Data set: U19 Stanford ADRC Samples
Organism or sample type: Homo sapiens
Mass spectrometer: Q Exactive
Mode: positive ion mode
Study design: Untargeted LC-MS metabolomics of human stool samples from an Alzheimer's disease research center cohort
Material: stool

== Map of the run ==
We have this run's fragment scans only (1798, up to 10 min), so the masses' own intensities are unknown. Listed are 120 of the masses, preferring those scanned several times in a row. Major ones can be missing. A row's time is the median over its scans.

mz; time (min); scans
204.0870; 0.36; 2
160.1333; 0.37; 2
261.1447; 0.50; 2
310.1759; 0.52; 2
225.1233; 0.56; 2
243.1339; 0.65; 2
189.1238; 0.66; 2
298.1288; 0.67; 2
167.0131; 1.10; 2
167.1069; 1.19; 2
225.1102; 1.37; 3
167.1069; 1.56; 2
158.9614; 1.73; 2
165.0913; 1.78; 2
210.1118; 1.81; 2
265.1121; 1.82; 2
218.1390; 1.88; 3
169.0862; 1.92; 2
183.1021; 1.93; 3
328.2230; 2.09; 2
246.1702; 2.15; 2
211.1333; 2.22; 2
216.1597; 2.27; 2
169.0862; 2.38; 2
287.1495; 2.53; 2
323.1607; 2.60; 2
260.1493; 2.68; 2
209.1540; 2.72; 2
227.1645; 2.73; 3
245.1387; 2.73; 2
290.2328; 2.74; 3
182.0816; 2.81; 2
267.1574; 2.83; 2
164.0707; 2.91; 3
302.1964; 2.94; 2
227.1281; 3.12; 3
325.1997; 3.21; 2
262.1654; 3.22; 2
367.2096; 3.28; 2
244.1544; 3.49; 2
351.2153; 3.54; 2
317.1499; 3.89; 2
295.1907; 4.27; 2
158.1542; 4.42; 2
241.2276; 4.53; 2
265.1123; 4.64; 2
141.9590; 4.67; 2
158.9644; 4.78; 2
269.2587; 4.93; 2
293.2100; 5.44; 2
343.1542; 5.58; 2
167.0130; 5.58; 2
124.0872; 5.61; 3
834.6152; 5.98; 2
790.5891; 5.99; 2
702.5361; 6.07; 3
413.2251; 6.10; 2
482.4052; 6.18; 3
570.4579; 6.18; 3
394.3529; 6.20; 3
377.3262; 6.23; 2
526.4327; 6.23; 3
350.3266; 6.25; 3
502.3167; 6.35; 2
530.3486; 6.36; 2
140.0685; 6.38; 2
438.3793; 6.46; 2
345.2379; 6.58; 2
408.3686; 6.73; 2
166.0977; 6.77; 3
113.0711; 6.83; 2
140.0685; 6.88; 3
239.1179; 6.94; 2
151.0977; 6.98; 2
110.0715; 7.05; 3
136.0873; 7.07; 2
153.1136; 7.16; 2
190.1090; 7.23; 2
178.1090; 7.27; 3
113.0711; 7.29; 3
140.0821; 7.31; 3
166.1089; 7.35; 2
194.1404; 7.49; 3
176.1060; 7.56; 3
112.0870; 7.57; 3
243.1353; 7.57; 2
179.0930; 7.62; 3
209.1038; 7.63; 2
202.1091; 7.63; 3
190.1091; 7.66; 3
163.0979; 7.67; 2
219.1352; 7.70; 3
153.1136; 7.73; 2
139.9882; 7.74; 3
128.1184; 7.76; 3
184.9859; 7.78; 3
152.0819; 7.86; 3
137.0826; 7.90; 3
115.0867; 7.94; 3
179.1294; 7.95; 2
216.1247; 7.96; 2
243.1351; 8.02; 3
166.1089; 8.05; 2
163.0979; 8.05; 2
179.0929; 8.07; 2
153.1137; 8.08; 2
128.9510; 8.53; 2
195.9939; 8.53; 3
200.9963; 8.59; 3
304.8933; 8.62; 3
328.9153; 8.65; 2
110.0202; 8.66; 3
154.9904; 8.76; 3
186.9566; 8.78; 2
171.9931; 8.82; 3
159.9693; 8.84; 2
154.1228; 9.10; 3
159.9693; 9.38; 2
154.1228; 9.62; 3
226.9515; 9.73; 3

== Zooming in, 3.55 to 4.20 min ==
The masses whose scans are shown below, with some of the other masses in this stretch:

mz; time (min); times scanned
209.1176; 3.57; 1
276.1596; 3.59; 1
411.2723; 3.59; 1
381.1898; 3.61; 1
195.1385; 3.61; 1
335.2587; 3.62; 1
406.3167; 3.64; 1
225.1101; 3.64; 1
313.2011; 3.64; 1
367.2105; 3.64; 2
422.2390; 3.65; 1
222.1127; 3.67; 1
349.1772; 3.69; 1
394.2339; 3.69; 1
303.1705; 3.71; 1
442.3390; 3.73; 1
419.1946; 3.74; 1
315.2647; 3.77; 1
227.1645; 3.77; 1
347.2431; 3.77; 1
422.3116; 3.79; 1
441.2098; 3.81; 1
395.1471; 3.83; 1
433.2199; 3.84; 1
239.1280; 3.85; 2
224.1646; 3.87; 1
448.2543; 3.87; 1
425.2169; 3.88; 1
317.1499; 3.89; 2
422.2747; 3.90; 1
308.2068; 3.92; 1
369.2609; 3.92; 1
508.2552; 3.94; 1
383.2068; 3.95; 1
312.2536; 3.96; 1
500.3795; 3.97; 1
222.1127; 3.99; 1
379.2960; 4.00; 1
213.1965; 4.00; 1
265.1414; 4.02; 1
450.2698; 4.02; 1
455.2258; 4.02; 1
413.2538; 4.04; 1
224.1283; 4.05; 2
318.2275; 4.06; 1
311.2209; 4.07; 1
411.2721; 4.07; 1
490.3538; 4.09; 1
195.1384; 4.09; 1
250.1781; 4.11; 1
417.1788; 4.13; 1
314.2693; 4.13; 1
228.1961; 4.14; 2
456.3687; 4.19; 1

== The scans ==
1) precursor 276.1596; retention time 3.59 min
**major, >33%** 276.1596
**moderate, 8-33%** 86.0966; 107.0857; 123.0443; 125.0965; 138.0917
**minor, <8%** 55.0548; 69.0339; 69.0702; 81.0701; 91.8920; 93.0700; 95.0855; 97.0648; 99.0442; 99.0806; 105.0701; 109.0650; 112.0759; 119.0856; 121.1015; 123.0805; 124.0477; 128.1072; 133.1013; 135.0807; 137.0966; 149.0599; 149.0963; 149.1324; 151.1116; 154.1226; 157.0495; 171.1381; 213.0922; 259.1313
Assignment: Ion formula C16H22NO3+; adduct and structure open. This scan alone may not settle the call. Estimated probability 0.96.
Peaks: m/z 276.1596 C16H22NO3+ precursor; m/z 213.0922 C14H13O2+; m/z 171.1381 C10H19O2+ loss of C6H3NO; m/z 154.1226 C9H16NO+ loss of C7H6O2; m/z 151.1116 C10H15O+ loss of C6H7NO2; m/z 149.1324 C11H17+ loss of C5H5NO3; m/z 149.0963 C10H13O+ loss of C6H9NO2; m/z 149.0599 C9H9O2+ loss of C7H13NO; m/z 138.0917 C8H12NO+ loss of C8H10O2; m/z 137.0966 C9H13O+ loss of C7H9NO2; m/z 135.0807 C9H11O+ loss of C7H11NO2; m/z 133.1013 C10H13+ loss of C6H9NO3; m/z 128.1072 C7H14NO+ loss of C9H8O2; m/z 125.0965 C8H13O+ loss of C8H9NO2; m/z 123.0805 C8H11O+ loss of C8H11NO2; m/z 123.0443 C7H7O2+ loss of C9H15NO; m/z 121.1015 C9H13+ loss of C7H9NO3; m/z 119.0856 C9H11+ loss of C7H11NO3; m/z 112.0759 C6H10NO+ loss of C10H12O2; m/z 109.0650 C7H9O+ loss of C9H13NO2; m/z 107.0857 C8H11+ loss of C8H11NO3; m/z 105.0701 C8H9+ loss of C8H13NO3; m/z 99.0806 C6H11O+ loss of C10H11NO2; m/z 99.0442 C5H7O2+ loss of C11H15NO; m/z 97.0648 C6H9O+ loss of C10H13NO2; m/z 95.0855 C7H11+ loss of C9H11NO3; m/z 93.0700 C7H9+ loss of C9H13NO3; m/z 86.0966 C5H12N+ loss of C11H10O3; m/z 81.0701 C6H9+ loss of C10H13NO3; m/z 69.0702 C5H9+; m/z 69.0339 C4H5O+; m/z 55.0548 C4H7+

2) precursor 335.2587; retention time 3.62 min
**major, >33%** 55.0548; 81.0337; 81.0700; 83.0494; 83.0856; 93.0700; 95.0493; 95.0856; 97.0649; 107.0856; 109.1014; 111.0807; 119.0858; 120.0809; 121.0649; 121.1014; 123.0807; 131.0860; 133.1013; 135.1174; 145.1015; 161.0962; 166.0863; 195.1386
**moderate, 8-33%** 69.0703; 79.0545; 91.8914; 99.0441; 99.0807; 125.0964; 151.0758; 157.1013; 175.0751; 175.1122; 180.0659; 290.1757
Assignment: Precursor ion composition C21H35O3+; no structure assigned.
Peaks: m/z 195.1386 C12H19O2+ loss of C9H16O; m/z 175.1122 C12H15O+ loss of C9H20O2; m/z 175.0751 C11H11O2+; m/z 161.0962 C11H13O+ loss of C10H22O2; m/z 157.1013 C12H13+; m/z 151.0758 C9H11O2+ loss of C12H24O; m/z 145.1015 C11H13+ loss of C10H22O3; m/z 135.1174 C10H15+; m/z 133.1013 C10H13+; m/z 131.0860 C10H11+; m/z 125.0964 C8H13O+; m/z 123.0807 C8H11O+; m/z 121.1014 C9H13+; m/z 121.0649 C8H9O+; m/z 119.0858 C9H11+; m/z 111.0807 C7H11O+; m/z 109.1014 C8H13+; m/z 107.0856 C8H11+; m/z 99.0807 C6H11O+; m/z 99.0441 C5H7O2+; m/z 97.0649 C6H9O+; m/z 95.0856 C7H11+; m/z 95.0493 C6H7O+; m/z 93.0700 C7H9+; m/z 83.0856 C6H11+; m/z 83.0494 C5H7O+; m/z 81.0700 C6H9+; m/z 81.0337 C5H5O+; m/z 79.0545 C6H7+; m/z 69.0703 C5H9+; m/z 55.0548 C4H7+

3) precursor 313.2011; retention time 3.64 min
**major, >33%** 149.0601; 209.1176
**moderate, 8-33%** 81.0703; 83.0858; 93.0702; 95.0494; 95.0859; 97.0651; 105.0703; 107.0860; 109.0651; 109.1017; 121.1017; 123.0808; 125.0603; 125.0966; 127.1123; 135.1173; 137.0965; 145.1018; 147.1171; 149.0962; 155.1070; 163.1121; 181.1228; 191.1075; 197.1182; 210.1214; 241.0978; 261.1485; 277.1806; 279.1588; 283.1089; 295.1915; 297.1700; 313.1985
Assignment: Ion formula C17H29O5+; adduct and structure open. Estimated probability 0.99.
Peaks: m/z 313.1985 C17H29O5+ precursor; m/z 297.1700 C16H25O5+ loss of CH4; m/z 295.1915 C17H27O4+ loss of H2O; m/z 279.1588 C16H23O4+; m/z 277.1806 C17H25O3+ loss of 2 H2O; m/z 261.1485 C16H21O3+; m/z 209.1176 C12H17O3+ loss of C5H12O2; m/z 197.1182 C11H17O3+ loss of C6H12O2; m/z 181.1228 C11H17O2+ loss of C6H12O3; m/z 163.1121 C11H15O+ loss of C6H14O4; m/z 155.1070 C9H15O2+ loss of C8H14O3; m/z 149.0962 C10H13O+ loss of C7H16O4; m/z 149.0601 C9H9O2+; m/z 147.1171 C11H15+ loss of C6H14O5; m/z 145.1018 C11H13+; m/z 137.0965 C9H13O+ loss of C8H16O4; m/z 135.1173 C10H15+ loss of C7H14O5; m/z 127.1123 C8H15O+ loss of C9H14O4; m/z 125.0966 C8H13O+ loss of C9H16O4; m/z 125.0603 C7H9O2+ loss of C10H20O3; m/z 123.0808 C8H11O+ loss of C9H18O4; m/z 121.1017 C9H13+ loss of C8H16O5; m/z 109.1017 C8H13+; m/z 109.0651 C7H9O+; m/z 107.0860 C8H11+; m/z 105.0703 C8H9+; m/z 97.0651 C6H9O+; m/z 95.0859 C7H11+; m/z 95.0494 C6H7O+; m/z 93.0702 C7H9+; m/z 83.0858 C6H11+; m/z 81.0703 C6H9+

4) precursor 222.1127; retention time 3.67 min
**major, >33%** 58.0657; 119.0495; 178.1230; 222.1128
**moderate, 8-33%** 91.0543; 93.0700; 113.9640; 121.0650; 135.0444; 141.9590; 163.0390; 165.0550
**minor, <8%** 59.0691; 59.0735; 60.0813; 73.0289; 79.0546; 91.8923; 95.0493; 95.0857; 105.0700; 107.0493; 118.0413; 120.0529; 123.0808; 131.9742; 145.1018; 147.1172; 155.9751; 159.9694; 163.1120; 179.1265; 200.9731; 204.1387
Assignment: Ion formula C12H16NO3+; adduct and structure open. Estimated probability 1.00.
Peaks: m/z 222.1128 C12H16NO3+ precursor; m/z 178.1230 C11H16NO+ loss of CO2; m/z 165.0550 C9H9O3+ loss of C3H7N; m/z 163.1120 C11H15O+ loss of CHNO2; m/z 163.0390 C9H7O3+ loss of C3H9N; m/z 147.1172 C11H15+ loss of CHNO3; m/z 145.1018 C11H13+ loss of CH3NO3; m/z 135.0444 C8H7O2+ loss of C4H9NO; m/z 123.0808 C8H11O+ loss of C4H5NO2; m/z 121.0650 C8H9O+ loss of C4H7NO2; m/z 119.0495 C8H7O+ loss of C4H9NO2; m/z 107.0493 C7H7O+ loss of C5H9NO2; m/z 105.0700 C8H9+ loss of C4H7NO3; m/z 95.0857 C7H11+ loss of C5H5NO3; m/z 95.0493 C6H7O+ loss of C6H9NO2; m/z 93.0700 C7H9+ loss of C5H7NO3; m/z 91.0543 C7H7+ loss of C5H9NO3; m/z 79.0546 C6H7+ loss of C6H9NO3; m/z 73.0289 C3H5O2+ loss of C9H11NO; m/z 60.0813 C3H10N+ loss of C9H6O3; m/z 58.0657 C3H8N+ loss of C9H8O3

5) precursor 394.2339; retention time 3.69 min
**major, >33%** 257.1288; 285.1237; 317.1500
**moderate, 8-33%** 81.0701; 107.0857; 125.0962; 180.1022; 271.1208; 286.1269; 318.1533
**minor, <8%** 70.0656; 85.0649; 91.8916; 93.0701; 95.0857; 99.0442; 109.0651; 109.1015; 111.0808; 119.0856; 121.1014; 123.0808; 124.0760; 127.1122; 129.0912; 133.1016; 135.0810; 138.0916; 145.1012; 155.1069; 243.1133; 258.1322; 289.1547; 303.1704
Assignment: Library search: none. Tentative formulas, best first: C20H32N3O5+ 0.08. By mass alone: 155.1069 C9H15O2+, 133.1016 C10H13+, 127.1122 C8H15O+, 125.0962 C8H13O+, 124.0760 C7H10NO+, 123.0808 C8H11O+, 111.0808 C7H11O+, 109.1015 C8H13+, 109.0651 C7H9O+, 107.0857 C8H11+, 99.0442 C5H7O2+, 95.0857 C7H11+, 81.0701 C6H9+.

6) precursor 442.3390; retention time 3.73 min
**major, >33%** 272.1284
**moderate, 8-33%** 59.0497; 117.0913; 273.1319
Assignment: Tentative composition C21H48NO8+. This scan alone may not settle the call. Some main peaks are unassigned, so the spectrum may be mixed.

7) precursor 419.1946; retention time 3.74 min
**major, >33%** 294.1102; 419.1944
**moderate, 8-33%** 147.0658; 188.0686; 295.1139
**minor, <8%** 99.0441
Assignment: Tentative composition C23H28N2NaO4+. Estimated probability 0.60.
Peaks: m/z 419.1944 C23H28N2NaO4+ precursor; m/z 294.1102 C16H17NNaO3+ loss of C7H11NO; m/z 188.0686 C9H11NNaO2+; m/z 147.0658 C6H11O4+; m/z 99.0441 C5H7O2+

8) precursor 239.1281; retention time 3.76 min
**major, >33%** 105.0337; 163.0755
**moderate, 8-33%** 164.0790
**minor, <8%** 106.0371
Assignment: Ion C13H19O4+, likely [M+H]+ of C13H18O4; structure open. Estimated probability 0.98.
Peaks: m/z 163.0755 C10H11O2+ loss of C3H8O2; m/z 105.0337 C7H5O+ loss of C6H14O3
Possible structures for C13H18O4 [M+H]+ (probability): 2-[2-(2-methoxyethoxy)ethoxy]-1-phenylethanone, COCCOCCOCC(=O)c1ccccc1 0.14; 1-(2-hydroxypropoxy)propan-2-yl benzoate, CC(O)COCC(C)OC(=O)c1ccccc1 0.09; not listed 0.77

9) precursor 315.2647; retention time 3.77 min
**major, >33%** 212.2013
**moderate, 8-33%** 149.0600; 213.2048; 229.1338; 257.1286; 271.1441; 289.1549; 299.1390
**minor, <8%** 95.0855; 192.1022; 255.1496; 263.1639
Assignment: [M+H]+ of C17H34N2O3; best candidate, uncertain: 2-[3-(decanoylamino)propyl-dimethylazaniumyl]acetate, CCCCCCCCCC(=O)NCCC[N+](C)(C)CC(=O)[O-]. Estimated probability 0.68.
Peaks: m/z 212.2013 C13H26NO+ loss of C4H9NO2; m/z 149.0600 C9H9O2+; m/z 95.0855 C7H11+
Possible structures for C17H34N2O3 [M+H]+ (probability): 2-[3-(decanoylamino)propyl-dimethylazaniumyl]acetate, CCCCCCCCCC(=O)NCCC[N+](C)(C)CC(=O)[O-] 0.68; not listed 0.32

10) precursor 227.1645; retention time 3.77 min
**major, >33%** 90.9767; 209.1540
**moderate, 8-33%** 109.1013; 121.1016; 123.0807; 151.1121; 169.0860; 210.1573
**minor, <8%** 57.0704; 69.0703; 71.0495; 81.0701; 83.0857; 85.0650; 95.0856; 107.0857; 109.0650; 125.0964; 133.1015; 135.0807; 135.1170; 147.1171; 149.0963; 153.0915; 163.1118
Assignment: Ion C13H23O3+, likely [M+H]+ of C13H22O3; structure open. Estimated probability 0.97.
Peaks: m/z 209.1540 C13H21O2+ loss of H2O; m/z 169.0860 C9H13O3+ loss of C4H10; m/z 163.1118 C11H15O+; m/z 153.0915 C9H13O2+ loss of C4H10O; m/z 151.1121 C10H15O+ loss of C3H8O2; m/z 149.0963 C10H13O+; m/z 147.1171 C11H15+; m/z 135.1170 C10H15+ loss of C3H8O3; m/z 133.1015 C10H13+; m/z 125.0964 C8H13O+ loss of C5H10O2; m/z 123.0807 C8H11O+ loss of C5H12O2; m/z 121.1016 C9H13+ loss of C4H10O3; m/z 109.1013 C8H13+ loss of C5H10O3; m/z 109.0650 C7H9O+ loss of C6H14O2; m/z 107.0857 C8H11+ loss of C5H12O3; m/z 95.0856 C7H11+ loss of C6H12O3; m/z 85.0650 C5H9O+ loss of C8H14O2; m/z 83.0857 C6H11+ loss of C7H12O3; m/z 81.0701 C6H9+ loss of C7H14O3; m/z 71.0495 C4H7O+ loss of C9H16O2; m/z 69.0703 C5H9+ loss of C8H14O3; m/z 57.0704 C4H9+ loss of C9H14O3

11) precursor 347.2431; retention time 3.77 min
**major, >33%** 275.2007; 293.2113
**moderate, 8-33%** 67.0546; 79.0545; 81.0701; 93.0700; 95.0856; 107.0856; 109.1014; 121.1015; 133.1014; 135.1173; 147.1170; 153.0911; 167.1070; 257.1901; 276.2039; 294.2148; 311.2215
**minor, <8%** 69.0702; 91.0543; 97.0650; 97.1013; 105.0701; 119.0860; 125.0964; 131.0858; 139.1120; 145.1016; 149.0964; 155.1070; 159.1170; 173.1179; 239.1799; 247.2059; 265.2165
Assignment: Ion C18H35O6+, likely [M+H]+ of C18H34O6; structure open. Estimated probability 1.00. Class: Fatty Acyls.
Peaks: m/z 311.2215 C18H31O4+ loss of 2 H2O; m/z 293.2113 C18H29O3+ loss of 3 H2O; m/z 275.2007 C18H27O2+; m/z 265.2165 C17H29O2+; m/z 257.1901 C18H25O+; m/z 247.2059 C17H27O+; m/z 173.1179 C9H17O3+ loss of C9H18O3; m/z 167.1070 C10H15O2+; m/z 159.1170 C12H15+; m/z 155.1070 C9H15O2+ loss of C9H20O4; m/z 153.0911 C9H13O2+; m/z 149.0964 C10H13O+; m/z 147.1170 C11H15+; m/z 145.1016 C11H13+; m/z 139.1120 C9H15O+; m/z 135.1173 C10H15+; m/z 133.1014 C10H13+; m/z 131.0858 C10H11+; m/z 125.0964 C8H13O+; m/z 121.1015 C9H13+; m/z 119.0860 C9H11+; m/z 109.1014 C8H13+; m/z 107.0856 C8H11+; m/z 105.0701 C8H9+; m/z 97.1013 C7H13+; m/z 97.0650 C6H9O+; m/z 95.0856 C7H11+; m/z 93.0700 C7H9+; m/z 91.0543 C7H7+; m/z 81.0701 C6H9+; m/z 79.0545 C6H7+; m/z 69.0702 C5H9+; m/z 67.0546 C5H7+

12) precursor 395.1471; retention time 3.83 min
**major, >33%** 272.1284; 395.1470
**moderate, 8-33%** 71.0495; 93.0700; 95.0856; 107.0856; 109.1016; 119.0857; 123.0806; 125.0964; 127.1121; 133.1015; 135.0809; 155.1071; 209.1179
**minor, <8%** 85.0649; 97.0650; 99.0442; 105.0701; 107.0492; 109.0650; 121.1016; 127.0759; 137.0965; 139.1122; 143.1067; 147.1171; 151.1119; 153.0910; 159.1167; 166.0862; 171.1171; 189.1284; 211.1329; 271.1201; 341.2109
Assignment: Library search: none. Formula: undetermined. By mass alone: 171.1171 C13H15+, 155.1071 C9H15O2+, 151.1119 C10H15O+, 147.1171 C11H15+, 143.1067 C8H15O2+, 137.0965 C9H13O+, 135.0809 C9H11O+, 133.1015 C10H13+, 127.1121 C8H15O+, 127.0759 C7H11O2+, 125.0964 C8H13O+, 123.0806 C8H11O+, 121.1016 C9H13+, 119.0857 C9H11+, 109.1016 C8H13+, 109.0650 C7H9O+, 107.0856 C8H11+, 107.0492 C7H7O+, 105.0701 C8H9+, 99.0442 C5H7O2+, 97.0650 C6H9O+, 95.0856 C7H11+, 93.0700 C7H9+, 85.0649 C5H9O+, 71.0495 C4H7O+.

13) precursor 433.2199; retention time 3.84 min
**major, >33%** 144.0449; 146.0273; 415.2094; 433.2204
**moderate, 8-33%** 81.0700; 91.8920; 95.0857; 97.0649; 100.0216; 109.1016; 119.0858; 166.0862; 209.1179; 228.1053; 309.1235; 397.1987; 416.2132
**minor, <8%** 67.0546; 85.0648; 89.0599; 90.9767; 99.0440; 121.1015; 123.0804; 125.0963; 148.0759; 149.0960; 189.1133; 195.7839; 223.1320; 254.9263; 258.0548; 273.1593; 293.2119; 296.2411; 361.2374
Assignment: Tentative composition C22H34NaO7+. This scan alone may not settle the call.

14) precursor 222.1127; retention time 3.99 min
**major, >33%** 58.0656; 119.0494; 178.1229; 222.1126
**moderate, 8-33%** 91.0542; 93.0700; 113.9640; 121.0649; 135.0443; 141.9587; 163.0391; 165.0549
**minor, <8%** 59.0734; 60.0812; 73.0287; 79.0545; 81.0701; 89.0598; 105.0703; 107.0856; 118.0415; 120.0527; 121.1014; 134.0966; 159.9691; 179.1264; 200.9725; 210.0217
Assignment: Ion formula C12H16NO3+; adduct and structure open. Estimated probability 1.00.
Peaks: m/z 222.1126 C12H16NO3+ precursor; m/z 178.1229 C11H16NO+ loss of CO2; m/z 165.0549 C9H9O3+ loss of C3H7N; m/z 163.0391 C9H7O3+ loss of C3H9N; m/z 135.0443 C8H7O2+ loss of C4H9NO; m/z 134.0966 C9H12N+ loss of C3H4O3; m/z 121.1014 C9H13+ loss of C3H3NO3; m/z 121.0649 C8H9O+ loss of C4H7NO2; m/z 119.0494 C8H7O+ loss of C4H9NO2; m/z 107.0856 C8H11+ loss of C4H5NO3; m/z 105.0703 C8H9+ loss of C4H7NO3; m/z 93.0700 C7H9+ loss of C5H7NO3; m/z 91.0542 C7H7+ loss of C5H9NO3; m/z 81.0701 C6H9+ loss of C6H7NO3; m/z 79.0545 C6H7+ loss of C6H9NO3; m/z 73.0287 C3H5O2+ loss of C9H11NO; m/z 60.0812 C3H10N+ loss of C9H6O3; m/z 58.0656 C3H8N+ loss of C9H8O3

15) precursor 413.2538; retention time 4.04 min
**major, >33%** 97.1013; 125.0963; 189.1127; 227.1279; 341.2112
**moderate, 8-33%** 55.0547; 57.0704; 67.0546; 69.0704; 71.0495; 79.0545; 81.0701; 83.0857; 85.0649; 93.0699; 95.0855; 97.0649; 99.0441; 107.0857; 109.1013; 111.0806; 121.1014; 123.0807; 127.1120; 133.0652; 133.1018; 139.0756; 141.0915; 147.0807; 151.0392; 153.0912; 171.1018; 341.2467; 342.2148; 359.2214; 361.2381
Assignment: Ion C22H37O7+, likely [M+H]+ of C22H36O7; structure open. Estimated probability 0.75.
Peaks: m/z 359.2214 C22H31O4+ loss of 3 H2O; m/z 341.2112 C22H29O3+; m/z 227.1279 C12H19O4+ loss of C10H18O3; m/z 189.1127 C9H17O4+; m/z 171.1018 C9H15O3+; m/z 153.0912 C9H13O2+; m/z 151.0392 C8H7O3+; m/z 147.0807 C10H11O+; m/z 141.0915 C8H13O2+; m/z 139.0756 C8H11O2+; m/z 133.1018 C10H13+; m/z 133.0652 C9H9O+; m/z 127.1120 C8H15O+; m/z 125.0963 C8H13O+; m/z 123.0807 C8H11O+; m/z 121.1014 C9H13+; m/z 111.0806 C7H11O+; m/z 109.1013 C8H13+; m/z 107.0857 C8H11+; m/z 99.0441 C5H7O2+; m/z 97.1013 C7H13+; m/z 97.0649 C6H9O+; m/z 95.0855 C7H11+; m/z 93.0699 C7H9+; m/z 85.0649 C5H9O+; m/z 83.0857 C6H11+; m/z 81.0701 C6H9+; m/z 79.0545 C6H7+; m/z 71.0495 C4H7O+; m/z 69.0704 C5H9+; m/z 67.0546 C5H7+; m/z 57.0704 C4H9+; m/z 55.0547 C4H7+

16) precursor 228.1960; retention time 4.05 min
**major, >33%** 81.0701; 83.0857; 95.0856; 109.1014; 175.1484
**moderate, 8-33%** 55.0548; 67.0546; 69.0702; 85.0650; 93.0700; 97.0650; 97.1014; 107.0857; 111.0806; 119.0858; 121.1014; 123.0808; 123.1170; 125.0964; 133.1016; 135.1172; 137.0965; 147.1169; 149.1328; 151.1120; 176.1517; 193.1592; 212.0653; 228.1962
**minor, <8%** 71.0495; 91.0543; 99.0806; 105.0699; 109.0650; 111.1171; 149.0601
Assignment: Ion formula C13H26NO2+; adduct and structure open. Estimated probability 1.00. Class: Fatty Acyls.
Peaks: m/z 228.1962 C13H26NO2+ precursor; m/z 193.1592 C13H21O+ loss of H2O + NH3; m/z 175.1484 C13H19+ loss of 2 H2O + NH3; m/z 151.1120 C10H15O+; m/z 149.1328 C11H17+; m/z 147.1169 C11H15+; m/z 135.1172 C10H15+; m/z 133.1016 C10H13+; m/z 125.0964 C8H13O+ loss of C5H13NO; m/z 123.1170 C9H15+ loss of C4H11NO2; m/z 123.0808 C8H11O+; m/z 121.1014 C9H13+; m/z 119.0858 C9H11+; m/z 111.1171 C8H15+ loss of C5H11NO2; m/z 111.0806 C7H11O+ loss of C6H15NO; m/z 109.1014 C8H13+ loss of C5H13NO2; m/z 109.0650 C7H9O+; m/z 107.0857 C8H11+; m/z 105.0699 C8H9+; m/z 99.0806 C6H11O+ loss of C7H15NO; m/z 97.1014 C7H13+ loss of C6H13NO2; m/z 97.0650 C6H9O+ loss of C7H17NO; m/z 95.0856 C7H11+ loss of C6H15NO2; m/z 93.0700 C7H9+; m/z 91.0543 C7H7+; m/z 85.0650 C5H9O+ loss of C8H17NO; m/z 83.0857 C6H11+ loss of C7H15NO2; m/z 81.0701 C6H9+ loss of C7H17NO2; m/z 71.0495 C4H7O+ loss of C9H19NO; m/z 69.0702 C5H9+ loss of C8H17NO2; m/z 67.0546 C5H7+ loss of C8H19NO2; m/z 55.0548 C4H7+ loss of C9H19NO2

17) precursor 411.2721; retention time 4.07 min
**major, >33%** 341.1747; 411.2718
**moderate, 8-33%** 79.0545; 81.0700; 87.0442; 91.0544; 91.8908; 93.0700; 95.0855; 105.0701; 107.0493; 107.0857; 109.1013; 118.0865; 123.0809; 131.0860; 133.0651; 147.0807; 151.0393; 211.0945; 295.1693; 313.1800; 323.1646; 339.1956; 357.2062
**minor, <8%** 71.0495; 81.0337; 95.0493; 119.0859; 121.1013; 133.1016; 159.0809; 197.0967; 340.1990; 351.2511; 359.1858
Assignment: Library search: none. Formula: undetermined. Losses from the precursor: C2H4O2 to 351.2511. By mass alone: 133.1016 C10H13+, 131.0860 C10H11+, 123.0809 C8H11O+, 121.1013 C9H13+, 119.0859 C9H11+, 118.0865 C5H12NO2+, 109.1013 C8H13+, 107.0857 C8H11+, 107.0493 C7H7O+, 105.0701 C8H9+, 95.0855 C7H11+, 95.0493 C6H7O+, 93.0700 C7H9+, 91.0544 C7H7+, 87.0442 C4H7O2+, 81.0700 C6H9+, 81.0337 C5H5O+, 79.0545 C6H7+, 71.0495 C4H7O+. Often a marker: 91.0544 (benzyl or tropylium); isomers are possible.

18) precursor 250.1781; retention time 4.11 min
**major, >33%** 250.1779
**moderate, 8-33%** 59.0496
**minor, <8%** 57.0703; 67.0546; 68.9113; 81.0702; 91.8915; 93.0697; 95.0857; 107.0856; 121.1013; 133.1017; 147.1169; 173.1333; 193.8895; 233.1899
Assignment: [M+Na]+ of C13H25NO2; a weak lead is 13-aminotridec-8-enoic acid, NCCCCC=CCCCCCCC(=O)O or something close to it. Estimated probability 0.62. Class: Fatty Acyls. This ion alone may not settle the call.
Peaks: m/z 250.1779 C13H25NNaO2+ precursor; m/z 173.1333 C13H17+; m/z 147.1169 C11H15+; m/z 133.1017 C10H13+; m/z 121.1013 C9H13+; m/z 107.0856 C8H11+; m/z 95.0857 C7H11+ loss of C6H14NNaO2; m/z 93.0697 C7H9+; m/z 81.0702 C6H9+ loss of C7H16NNaO2; m/z 67.0546 C5H7+ loss of C8H18NNaO2; m/z 59.0496 C3H7O+ loss of C10H18NNaO; m/z 57.0703 C4H9+ loss of C9H16NNaO2

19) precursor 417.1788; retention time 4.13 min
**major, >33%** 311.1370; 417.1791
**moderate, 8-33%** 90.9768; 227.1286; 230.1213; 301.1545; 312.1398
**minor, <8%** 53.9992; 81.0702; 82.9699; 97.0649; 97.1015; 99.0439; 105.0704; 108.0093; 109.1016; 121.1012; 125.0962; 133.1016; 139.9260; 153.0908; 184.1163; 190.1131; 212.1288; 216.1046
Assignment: Tentative composition C23H26N2NaO4+. Estimated probability 0.61.
Peaks: m/z 417.1791 C23H26N2NaO4+ precursor; m/z 311.1370 C16H20N2NaO3+ loss of C7H6O; m/z 301.1545 C17H21N2O3+ loss of C6H5NaO; m/z 227.1286 C12H19O4+ loss of C11H7N2Na; m/z 212.1288 C11H18NO3+; m/z 153.0908 C9H13O2+; m/z 133.1016 C10H13+; m/z 125.0962 C8H13O+; m/z 121.1012 C9H13+; m/z 109.1016 C8H13+; m/z 105.0704 C8H9+; m/z 99.0439 C5H7O2+; m/z 97.1015 C7H13+; m/z 97.0649 C6H9O+; m/z 81.0702 C6H9+

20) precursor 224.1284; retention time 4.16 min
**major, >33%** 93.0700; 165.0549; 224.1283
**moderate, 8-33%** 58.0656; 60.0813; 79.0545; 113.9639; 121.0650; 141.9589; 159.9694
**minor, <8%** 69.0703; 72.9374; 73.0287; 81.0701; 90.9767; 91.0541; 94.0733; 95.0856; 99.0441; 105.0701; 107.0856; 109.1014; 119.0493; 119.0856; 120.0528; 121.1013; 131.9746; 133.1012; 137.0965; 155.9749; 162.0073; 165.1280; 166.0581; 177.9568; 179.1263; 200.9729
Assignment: Ion formula C12H18NO3+; adduct and structure open. Estimated probability 1.00.
Peaks: m/z 224.1283 C12H18NO3+ precursor; m/z 165.1280 C11H17O+ loss of CHNO2; m/z 165.0549 C9H9O3+ loss of C3H9N; m/z 137.0965 C9H13O+ loss of C3H5NO2; m/z 133.1012 C10H13+ loss of C2H5NO3; m/z 121.1013 C9H13+ loss of C3H5NO3; m/z 121.0650 C8H9O+ loss of C4H9NO2; m/z 119.0856 C9H11+ loss of C3H7NO3; m/z 119.0493 C8H7O+ loss of C4H11NO2; m/z 109.1014 C8H13+ loss of C4H5NO3; m/z 107.0856 C8H11+ loss of C4H7NO3; m/z 105.0701 C8H9+ loss of C4H9NO3; m/z 99.0441 C5H7O2+ loss of C7H11NO; m/z 95.0856 C7H11+ loss of C5H7NO3; m/z 93.0700 C7H9+ loss of C5H9NO3; m/z 91.0541 C7H7+ loss of C5H11NO3; m/z 81.0701 C6H9+ loss of C6H9NO3; m/z 79.0545 C6H7+ loss of C6H11NO3; m/z 73.0287 C3H5O2+ loss of C9H13NO; m/z 69.0703 C5H9+ loss of C7H9NO3; m/z 60.0813 C3H10N+ loss of C9H8O3; m/z 58.0656 C3H8N+ loss of C9H10O3

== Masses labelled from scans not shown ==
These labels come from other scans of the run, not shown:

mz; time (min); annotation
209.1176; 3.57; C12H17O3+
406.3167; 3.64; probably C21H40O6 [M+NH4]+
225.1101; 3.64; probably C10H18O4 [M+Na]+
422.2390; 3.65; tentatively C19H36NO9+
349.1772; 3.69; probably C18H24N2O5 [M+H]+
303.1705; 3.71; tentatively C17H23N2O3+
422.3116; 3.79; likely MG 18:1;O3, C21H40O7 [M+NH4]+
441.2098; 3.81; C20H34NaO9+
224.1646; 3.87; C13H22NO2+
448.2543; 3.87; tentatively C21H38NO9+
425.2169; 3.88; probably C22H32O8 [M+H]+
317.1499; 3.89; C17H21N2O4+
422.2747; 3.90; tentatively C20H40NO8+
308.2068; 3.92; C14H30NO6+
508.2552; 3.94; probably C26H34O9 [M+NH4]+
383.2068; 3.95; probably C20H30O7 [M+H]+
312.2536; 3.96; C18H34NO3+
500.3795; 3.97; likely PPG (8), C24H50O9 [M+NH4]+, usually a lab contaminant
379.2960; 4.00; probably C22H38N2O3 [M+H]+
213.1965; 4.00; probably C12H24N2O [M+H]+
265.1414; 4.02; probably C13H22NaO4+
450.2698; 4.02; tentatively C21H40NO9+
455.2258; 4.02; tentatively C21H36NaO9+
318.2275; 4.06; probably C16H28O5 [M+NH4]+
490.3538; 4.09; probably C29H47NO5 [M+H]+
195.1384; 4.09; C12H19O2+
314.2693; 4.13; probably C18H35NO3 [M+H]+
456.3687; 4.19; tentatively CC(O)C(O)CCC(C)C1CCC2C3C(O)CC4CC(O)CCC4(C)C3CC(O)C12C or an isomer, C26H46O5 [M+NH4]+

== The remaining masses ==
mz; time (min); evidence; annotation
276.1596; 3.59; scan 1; probably C16H22NO3+
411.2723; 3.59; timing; probably [M+Na]+ of the molecule that gives 406.3167 (C21H40O6)
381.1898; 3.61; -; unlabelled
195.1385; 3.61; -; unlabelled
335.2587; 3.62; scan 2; C21H35O3+
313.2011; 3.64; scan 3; C17H29O5+
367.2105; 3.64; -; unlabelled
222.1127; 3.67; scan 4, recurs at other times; C12H16NO3+ (perhaps background, or a peak's tail)
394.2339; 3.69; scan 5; unlabelled
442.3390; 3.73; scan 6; tentatively C21H48NO8+ (the spectrum may be mixed)
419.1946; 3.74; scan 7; tentatively C23H28N2NaO4+
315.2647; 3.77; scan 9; tentatively 2-[3-(decanoylamino)propyl-dimethylazaniumyl]acetate, C17H34N2O3 [M+H]+, usually a lab contaminant
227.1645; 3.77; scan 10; probably C13H22O3 [M+H]+
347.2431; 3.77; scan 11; probably C18H34O6 [M+H]+
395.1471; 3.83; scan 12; unlabelled
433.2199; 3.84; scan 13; tentatively C22H34NaO7+
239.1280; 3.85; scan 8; probably C13H18O4 [M+H]+
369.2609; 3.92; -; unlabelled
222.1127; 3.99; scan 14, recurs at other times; C12H16NO3+ (perhaps background, or a peak's tail)
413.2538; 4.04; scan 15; probably C22H36O7 [M+H]+
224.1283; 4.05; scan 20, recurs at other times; C12H18NO3+ (perhaps background, or a peak's tail)
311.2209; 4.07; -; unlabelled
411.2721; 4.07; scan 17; unlabelled
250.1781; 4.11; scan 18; tentatively 13-aminotridec-8-enoic acid or an isomer, C13H25NO2 [M+Na]+
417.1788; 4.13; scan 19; tentatively C23H26N2NaO4+
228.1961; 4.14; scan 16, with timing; probably [M+H]+ of the molecule that gives 250.1781 (tentatively 13-aminotridec-8-enoic acid or an isomer)

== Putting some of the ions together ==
- At 3.64 min, 2 masses probably come from one molecule, C21H40O6: 406.3167 [M+NH4]+ and 411.2723 [M+Na]+.
- At 4.11 min, 2 masses probably come from one molecule, tentatively 13-aminotridec-8-enoic acid or an isomer (C13H25NO2): 250.1781 [M+Na]+ and 228.1961 [M+H]+.